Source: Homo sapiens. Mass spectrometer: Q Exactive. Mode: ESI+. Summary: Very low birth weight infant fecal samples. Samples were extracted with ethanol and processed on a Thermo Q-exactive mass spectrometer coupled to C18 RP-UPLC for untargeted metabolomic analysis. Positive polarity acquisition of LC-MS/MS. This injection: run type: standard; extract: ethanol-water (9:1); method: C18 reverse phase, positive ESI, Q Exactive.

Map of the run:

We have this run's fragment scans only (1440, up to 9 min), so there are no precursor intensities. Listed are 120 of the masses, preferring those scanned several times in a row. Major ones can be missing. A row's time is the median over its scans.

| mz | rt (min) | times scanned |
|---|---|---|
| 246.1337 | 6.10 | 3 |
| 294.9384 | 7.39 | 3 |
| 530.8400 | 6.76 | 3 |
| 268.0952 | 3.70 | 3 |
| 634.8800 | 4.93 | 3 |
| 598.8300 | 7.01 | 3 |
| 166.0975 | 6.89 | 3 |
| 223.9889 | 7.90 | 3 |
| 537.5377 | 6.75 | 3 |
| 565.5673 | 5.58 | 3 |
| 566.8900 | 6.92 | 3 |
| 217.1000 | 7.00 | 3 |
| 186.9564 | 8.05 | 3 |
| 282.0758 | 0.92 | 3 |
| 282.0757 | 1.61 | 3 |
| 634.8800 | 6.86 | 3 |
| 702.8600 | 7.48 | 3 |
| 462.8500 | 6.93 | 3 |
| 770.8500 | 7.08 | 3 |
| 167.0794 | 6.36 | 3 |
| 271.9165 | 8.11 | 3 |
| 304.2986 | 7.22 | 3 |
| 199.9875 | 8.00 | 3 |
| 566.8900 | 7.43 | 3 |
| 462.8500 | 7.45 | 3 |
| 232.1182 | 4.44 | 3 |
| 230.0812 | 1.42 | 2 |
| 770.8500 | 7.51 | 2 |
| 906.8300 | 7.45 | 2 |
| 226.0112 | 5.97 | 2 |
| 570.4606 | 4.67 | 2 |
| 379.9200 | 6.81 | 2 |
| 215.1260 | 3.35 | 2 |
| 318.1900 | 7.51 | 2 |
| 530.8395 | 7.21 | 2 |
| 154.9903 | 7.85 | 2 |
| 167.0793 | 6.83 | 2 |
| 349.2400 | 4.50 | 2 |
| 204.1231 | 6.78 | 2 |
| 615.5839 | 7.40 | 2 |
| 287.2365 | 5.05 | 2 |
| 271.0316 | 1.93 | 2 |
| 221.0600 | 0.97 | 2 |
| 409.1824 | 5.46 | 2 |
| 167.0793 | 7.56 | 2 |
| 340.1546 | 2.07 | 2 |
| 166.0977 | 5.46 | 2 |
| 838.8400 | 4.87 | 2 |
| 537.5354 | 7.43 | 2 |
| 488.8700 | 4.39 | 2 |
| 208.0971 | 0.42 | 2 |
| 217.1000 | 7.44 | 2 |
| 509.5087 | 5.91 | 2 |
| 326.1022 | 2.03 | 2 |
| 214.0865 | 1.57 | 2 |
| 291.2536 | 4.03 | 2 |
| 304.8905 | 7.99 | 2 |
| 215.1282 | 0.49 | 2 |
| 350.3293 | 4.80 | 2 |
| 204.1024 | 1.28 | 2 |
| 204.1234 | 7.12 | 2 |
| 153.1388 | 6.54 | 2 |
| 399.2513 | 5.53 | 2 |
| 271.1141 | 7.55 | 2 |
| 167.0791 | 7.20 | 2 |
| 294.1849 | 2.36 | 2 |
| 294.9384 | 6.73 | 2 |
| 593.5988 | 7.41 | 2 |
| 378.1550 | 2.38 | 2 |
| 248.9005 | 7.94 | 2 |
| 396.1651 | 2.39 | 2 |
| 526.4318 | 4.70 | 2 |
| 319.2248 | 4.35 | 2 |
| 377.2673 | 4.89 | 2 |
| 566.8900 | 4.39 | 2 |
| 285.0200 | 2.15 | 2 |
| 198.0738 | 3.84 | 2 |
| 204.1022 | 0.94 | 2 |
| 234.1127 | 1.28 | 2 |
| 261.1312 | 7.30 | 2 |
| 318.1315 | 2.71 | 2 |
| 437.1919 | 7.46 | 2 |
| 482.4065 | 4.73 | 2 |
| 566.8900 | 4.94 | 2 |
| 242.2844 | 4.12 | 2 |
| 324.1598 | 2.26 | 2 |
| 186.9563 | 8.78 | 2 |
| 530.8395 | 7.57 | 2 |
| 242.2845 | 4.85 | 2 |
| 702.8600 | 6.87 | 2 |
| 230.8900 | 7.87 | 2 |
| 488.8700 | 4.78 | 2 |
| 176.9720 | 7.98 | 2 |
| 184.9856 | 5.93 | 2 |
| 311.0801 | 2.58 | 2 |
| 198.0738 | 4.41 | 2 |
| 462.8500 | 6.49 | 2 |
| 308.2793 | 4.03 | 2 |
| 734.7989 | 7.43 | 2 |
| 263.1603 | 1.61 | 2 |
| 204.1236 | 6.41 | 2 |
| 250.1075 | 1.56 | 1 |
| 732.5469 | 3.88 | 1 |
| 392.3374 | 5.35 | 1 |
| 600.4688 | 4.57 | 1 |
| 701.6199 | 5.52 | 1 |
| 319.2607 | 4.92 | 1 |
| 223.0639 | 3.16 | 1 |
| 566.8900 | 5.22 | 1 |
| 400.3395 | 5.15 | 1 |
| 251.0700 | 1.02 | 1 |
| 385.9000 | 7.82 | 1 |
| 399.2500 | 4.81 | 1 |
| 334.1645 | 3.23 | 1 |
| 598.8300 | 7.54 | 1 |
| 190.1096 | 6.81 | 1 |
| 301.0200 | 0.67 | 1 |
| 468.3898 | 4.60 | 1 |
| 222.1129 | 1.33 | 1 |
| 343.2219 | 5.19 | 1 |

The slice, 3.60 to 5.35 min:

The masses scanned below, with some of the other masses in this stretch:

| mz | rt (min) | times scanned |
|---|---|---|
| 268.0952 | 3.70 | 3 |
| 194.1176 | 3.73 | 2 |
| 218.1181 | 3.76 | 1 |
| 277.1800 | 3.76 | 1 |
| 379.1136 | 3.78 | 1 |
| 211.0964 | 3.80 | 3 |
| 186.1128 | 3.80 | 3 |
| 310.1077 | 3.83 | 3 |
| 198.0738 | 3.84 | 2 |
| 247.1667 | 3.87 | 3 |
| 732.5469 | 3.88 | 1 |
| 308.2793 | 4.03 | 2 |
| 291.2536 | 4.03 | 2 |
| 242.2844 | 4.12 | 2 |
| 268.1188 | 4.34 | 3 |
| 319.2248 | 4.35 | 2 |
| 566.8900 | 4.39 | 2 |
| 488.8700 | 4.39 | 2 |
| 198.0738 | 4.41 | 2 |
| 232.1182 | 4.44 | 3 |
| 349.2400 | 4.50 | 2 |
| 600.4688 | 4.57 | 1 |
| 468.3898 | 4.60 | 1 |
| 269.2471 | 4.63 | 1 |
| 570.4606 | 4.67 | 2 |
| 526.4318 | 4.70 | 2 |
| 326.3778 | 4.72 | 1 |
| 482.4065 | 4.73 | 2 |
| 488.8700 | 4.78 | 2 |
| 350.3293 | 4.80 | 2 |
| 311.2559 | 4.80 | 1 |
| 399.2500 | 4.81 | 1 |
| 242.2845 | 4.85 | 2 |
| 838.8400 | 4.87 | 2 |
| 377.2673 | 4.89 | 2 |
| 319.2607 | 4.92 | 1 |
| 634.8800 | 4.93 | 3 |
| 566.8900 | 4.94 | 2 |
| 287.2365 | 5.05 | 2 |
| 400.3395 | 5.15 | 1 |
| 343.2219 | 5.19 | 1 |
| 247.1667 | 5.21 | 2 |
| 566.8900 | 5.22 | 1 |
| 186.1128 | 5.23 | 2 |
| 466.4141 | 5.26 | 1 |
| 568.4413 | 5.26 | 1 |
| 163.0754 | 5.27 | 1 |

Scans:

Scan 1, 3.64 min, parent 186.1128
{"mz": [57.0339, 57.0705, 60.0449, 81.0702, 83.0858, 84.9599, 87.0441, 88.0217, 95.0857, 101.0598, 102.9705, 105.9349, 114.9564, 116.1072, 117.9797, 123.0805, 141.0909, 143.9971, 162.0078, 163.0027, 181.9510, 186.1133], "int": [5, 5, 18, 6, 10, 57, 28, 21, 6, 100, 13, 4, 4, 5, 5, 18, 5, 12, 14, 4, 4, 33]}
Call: Ion C9H16NO3+, likely [M+H]+ of C9H15NO3; structure open.

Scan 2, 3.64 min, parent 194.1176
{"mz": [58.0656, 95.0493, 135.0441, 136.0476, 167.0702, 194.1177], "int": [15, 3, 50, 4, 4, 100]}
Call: Losses from the precursor: C3H9N to 135.0441. Tentatively (4-carboxyphenyl)methyl-trimethylazanium, C[N+](C)(C)Cc1ccc(C(=O)O)cc1 or a related isomer (C11H16NO2, [M]+).
Ranked candidates for C11H16NO2 [M]+: (4-carboxyphenyl)methyl-trimethylazanium, C[N+](C)(C)Cc1ccc(C(=O)O)cc1, p=0.39; (3-carboxyphenyl)methyl-trimethylazanium, C[N+](C)(C)Cc1cccc(C(=O)O)c1, p=0.06; something else, p=0.55

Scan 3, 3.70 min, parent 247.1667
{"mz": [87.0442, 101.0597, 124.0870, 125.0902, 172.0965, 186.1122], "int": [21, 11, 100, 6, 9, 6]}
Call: Best ion formula, uncertain: C12H19N6+. This spectrum alone may not be enough to confirm it.

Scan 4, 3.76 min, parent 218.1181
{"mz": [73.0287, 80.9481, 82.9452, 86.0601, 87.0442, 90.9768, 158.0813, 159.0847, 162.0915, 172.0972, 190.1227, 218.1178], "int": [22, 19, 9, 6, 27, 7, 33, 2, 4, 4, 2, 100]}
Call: By mass alone: 87.0442 C4H7O2+, 86.0601 C4H8NO+, 73.0287 C3H5O2+.

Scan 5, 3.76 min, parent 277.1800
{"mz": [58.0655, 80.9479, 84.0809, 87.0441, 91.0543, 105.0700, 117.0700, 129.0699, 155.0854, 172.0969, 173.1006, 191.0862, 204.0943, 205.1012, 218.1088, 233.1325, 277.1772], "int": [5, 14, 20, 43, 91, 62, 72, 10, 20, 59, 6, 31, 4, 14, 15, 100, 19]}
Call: By mass alone: 117.0700 C9H9+, 105.0700 C8H9+, 91.0543 C7H7+, 87.0441 C4H7O2+, 84.0809 C5H10N+.

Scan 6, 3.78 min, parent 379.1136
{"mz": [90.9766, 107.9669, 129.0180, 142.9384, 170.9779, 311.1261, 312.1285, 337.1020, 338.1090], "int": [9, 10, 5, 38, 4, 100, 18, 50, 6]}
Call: Losses from the precursor: C2H2O to 337.1020. Ion formula C20H20NaO6+; adduct and structure open. This scan alone may not settle the call.

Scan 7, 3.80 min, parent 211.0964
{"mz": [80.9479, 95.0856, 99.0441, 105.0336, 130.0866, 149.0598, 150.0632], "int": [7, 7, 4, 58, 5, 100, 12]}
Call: Tentatively 2-(2-Hydroxyethoxy)ethyl benzoate, O=C(OCCOCCO)c1ccccc1 or a related isomer (C11H14O4, [M+H]+). Class: Benzene and substituted derivatives.
Ranked candidates for C11H14O4 [M+H]+: 2-(2-Hydroxyethoxy)ethyl benzoate, O=C(OCCOCCO)c1ccccc1, p=0.43; something else, p=0.57

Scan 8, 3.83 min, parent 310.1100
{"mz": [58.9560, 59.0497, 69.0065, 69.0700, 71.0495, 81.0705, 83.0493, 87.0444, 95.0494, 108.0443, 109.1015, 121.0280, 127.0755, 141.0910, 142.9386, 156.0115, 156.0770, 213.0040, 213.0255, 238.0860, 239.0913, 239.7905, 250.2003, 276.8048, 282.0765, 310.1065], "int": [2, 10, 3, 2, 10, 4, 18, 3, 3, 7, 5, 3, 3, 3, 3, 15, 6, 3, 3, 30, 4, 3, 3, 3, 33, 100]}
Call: By mass alone: 109.1015 C8H13+, 87.0444 C4H7O2+, 81.0705 C6H9+, 69.0700 C5H9+, 59.0497 C3H7O+.

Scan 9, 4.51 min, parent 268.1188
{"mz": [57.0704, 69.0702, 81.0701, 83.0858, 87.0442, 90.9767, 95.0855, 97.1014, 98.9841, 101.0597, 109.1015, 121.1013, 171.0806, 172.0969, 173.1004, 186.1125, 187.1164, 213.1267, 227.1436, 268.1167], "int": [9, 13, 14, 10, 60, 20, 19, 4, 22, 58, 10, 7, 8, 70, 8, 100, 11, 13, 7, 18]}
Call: By mass alone: 109.1015 C8H13+, 95.0855 C7H11+, 87.0442 C4H7O2+, 81.0701 C6H9+, 69.0702 C5H9+. Formula candidates: C13H18NO5+ 0.13.

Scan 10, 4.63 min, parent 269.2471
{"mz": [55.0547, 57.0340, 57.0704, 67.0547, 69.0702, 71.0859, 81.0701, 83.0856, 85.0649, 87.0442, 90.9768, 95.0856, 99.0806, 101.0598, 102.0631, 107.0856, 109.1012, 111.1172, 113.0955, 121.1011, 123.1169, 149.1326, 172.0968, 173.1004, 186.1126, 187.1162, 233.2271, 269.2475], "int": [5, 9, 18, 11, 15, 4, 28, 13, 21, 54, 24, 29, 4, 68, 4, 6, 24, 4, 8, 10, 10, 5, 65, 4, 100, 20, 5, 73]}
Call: Best ion formula, uncertain: C17H33O2+.

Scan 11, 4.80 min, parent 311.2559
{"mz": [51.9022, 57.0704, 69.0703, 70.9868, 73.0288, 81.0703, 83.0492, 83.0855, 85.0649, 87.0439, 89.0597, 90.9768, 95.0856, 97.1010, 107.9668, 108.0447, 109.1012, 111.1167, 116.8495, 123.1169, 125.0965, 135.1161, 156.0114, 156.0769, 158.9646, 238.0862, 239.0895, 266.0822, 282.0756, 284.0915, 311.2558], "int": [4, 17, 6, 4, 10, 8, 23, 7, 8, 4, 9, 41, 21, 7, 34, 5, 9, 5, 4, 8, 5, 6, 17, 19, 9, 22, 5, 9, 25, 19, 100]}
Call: Best ion formula, uncertain: C19H35O3+. This scan alone may not settle the call.

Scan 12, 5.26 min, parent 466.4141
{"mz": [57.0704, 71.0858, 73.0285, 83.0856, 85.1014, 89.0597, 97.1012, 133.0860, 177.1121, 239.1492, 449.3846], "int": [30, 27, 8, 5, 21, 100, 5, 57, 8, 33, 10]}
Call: By mass alone: 89.0597 C4H9O2+, 85.1014 C6H13+, 73.0285 C3H5O2+, 71.0858 C5H11+, 57.0704 C4H9+.

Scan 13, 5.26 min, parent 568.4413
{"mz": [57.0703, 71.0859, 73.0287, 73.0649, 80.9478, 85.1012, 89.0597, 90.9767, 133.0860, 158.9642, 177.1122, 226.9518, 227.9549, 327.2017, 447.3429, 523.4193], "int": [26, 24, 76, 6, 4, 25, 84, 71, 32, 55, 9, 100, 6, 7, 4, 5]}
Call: Best ion formula, uncertain: C29H62NO9+.

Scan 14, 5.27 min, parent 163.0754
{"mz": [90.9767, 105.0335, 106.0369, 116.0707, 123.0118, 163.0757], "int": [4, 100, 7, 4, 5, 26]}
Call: Ion C10H11O2+, likely [M+H]+ of C10H10O2; structure open. This scan alone may not settle the call.
Ranked candidates for C10H10O2 [M+H]+: Allyl benzoate, C=CCOC(=O)c1ccccc1, p=0.28; Benzoylacetone, CC(=O)CC(=O)c1ccccc1, p=0.07; 1-(7-methoxycyclohepta-1,3,4,6-tetraen-1-yl)ethanone, COC1=CC=C=CC=C1C(C)=O, p=0.05; something else, p=0.60

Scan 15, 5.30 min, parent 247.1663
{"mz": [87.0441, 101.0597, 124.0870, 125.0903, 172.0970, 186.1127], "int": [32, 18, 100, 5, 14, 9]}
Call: Best ion formula, uncertain: C12H19N6+. This spectrum alone may not be enough to confirm it.

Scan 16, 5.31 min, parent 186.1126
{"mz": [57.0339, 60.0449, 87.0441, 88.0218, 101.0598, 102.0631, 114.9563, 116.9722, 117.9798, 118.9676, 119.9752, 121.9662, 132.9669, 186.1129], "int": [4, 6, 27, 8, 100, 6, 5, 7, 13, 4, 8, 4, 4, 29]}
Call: Best ion formula, uncertain: C9H16NO3+.

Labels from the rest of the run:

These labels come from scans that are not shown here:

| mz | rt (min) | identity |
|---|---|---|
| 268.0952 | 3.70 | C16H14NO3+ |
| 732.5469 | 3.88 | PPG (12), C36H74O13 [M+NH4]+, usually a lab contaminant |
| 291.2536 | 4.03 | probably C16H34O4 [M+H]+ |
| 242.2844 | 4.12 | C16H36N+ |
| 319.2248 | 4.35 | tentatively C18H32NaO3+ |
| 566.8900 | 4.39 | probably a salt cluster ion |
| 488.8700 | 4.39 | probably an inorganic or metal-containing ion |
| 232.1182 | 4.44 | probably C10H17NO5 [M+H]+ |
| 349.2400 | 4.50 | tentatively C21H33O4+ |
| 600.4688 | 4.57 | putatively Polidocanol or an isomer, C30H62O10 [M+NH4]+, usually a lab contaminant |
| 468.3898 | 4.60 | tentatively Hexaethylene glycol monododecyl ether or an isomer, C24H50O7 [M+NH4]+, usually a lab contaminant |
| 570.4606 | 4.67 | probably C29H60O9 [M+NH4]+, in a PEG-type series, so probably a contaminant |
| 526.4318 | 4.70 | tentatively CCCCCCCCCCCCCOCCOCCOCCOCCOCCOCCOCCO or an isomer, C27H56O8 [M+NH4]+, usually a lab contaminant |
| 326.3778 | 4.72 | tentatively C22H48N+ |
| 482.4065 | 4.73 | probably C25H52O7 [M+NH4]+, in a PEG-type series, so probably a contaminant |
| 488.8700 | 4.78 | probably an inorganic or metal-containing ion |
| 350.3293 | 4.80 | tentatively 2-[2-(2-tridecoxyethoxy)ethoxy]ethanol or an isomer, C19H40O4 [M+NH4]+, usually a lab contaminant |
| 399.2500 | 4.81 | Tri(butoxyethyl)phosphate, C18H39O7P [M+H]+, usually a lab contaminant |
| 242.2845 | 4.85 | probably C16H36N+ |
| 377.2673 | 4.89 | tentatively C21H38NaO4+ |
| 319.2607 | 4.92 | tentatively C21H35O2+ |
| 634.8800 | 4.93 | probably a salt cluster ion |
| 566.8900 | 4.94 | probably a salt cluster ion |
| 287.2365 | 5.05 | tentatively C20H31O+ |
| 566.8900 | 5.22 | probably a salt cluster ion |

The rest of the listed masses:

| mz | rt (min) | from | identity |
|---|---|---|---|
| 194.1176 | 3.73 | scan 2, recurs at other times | tentatively (4-carboxyphenyl)methyl-trimethylazanium or an isomer, C11H16NO2 [M]+, usually a lab contaminant (perhaps background, or a peak's tail) |
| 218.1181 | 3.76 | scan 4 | unknown |
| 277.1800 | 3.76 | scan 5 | unknown |
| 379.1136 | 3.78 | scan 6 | probably C20H20NaO6+ |
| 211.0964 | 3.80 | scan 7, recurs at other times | tentatively 2-(2-Hydroxyethoxy)ethyl benzoate or an isomer, C11H14O4 [M+H]+, usually a lab contaminant (perhaps background, or a peak's tail) |
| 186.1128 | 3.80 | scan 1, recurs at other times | probably C9H15NO3 [M+H]+ (perhaps background, or a peak's tail) |
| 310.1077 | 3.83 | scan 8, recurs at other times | unknown (perhaps background, or a peak's tail) |
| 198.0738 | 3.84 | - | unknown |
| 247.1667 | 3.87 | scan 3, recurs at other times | tentatively C12H19N6+ (perhaps background, or a peak's tail) |
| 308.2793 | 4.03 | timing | probably [M+NH4]+ of the molecule that gives 291.2536 (C16H34O4) |
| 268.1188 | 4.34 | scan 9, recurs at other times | unknown (perhaps background, or a peak's tail) |
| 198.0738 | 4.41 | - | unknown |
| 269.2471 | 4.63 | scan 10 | tentatively C17H33O2+ |
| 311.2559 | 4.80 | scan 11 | tentatively C19H35O3+ |
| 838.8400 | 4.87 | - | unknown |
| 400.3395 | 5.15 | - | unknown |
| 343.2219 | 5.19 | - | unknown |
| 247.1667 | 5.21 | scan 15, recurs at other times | tentatively C12H19N6+ (perhaps background, or a peak's tail) |
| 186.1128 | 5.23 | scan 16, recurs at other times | tentatively C9H16NO3+ (perhaps background, or a peak's tail) |
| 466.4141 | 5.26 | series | likely a PEG-type polymer or detergent, one of a series with steps of C2H4O |
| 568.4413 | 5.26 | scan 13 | tentatively C29H62NO9+ |
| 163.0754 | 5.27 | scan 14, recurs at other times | probably C10H10O2 [M+H]+ (perhaps background, or a peak's tail) |

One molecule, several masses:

- At 4.03 min, 2 masses probably come from one molecule, C16H34O4: 291.2536 [M+H]+ and 308.2793 [M+NH4]+.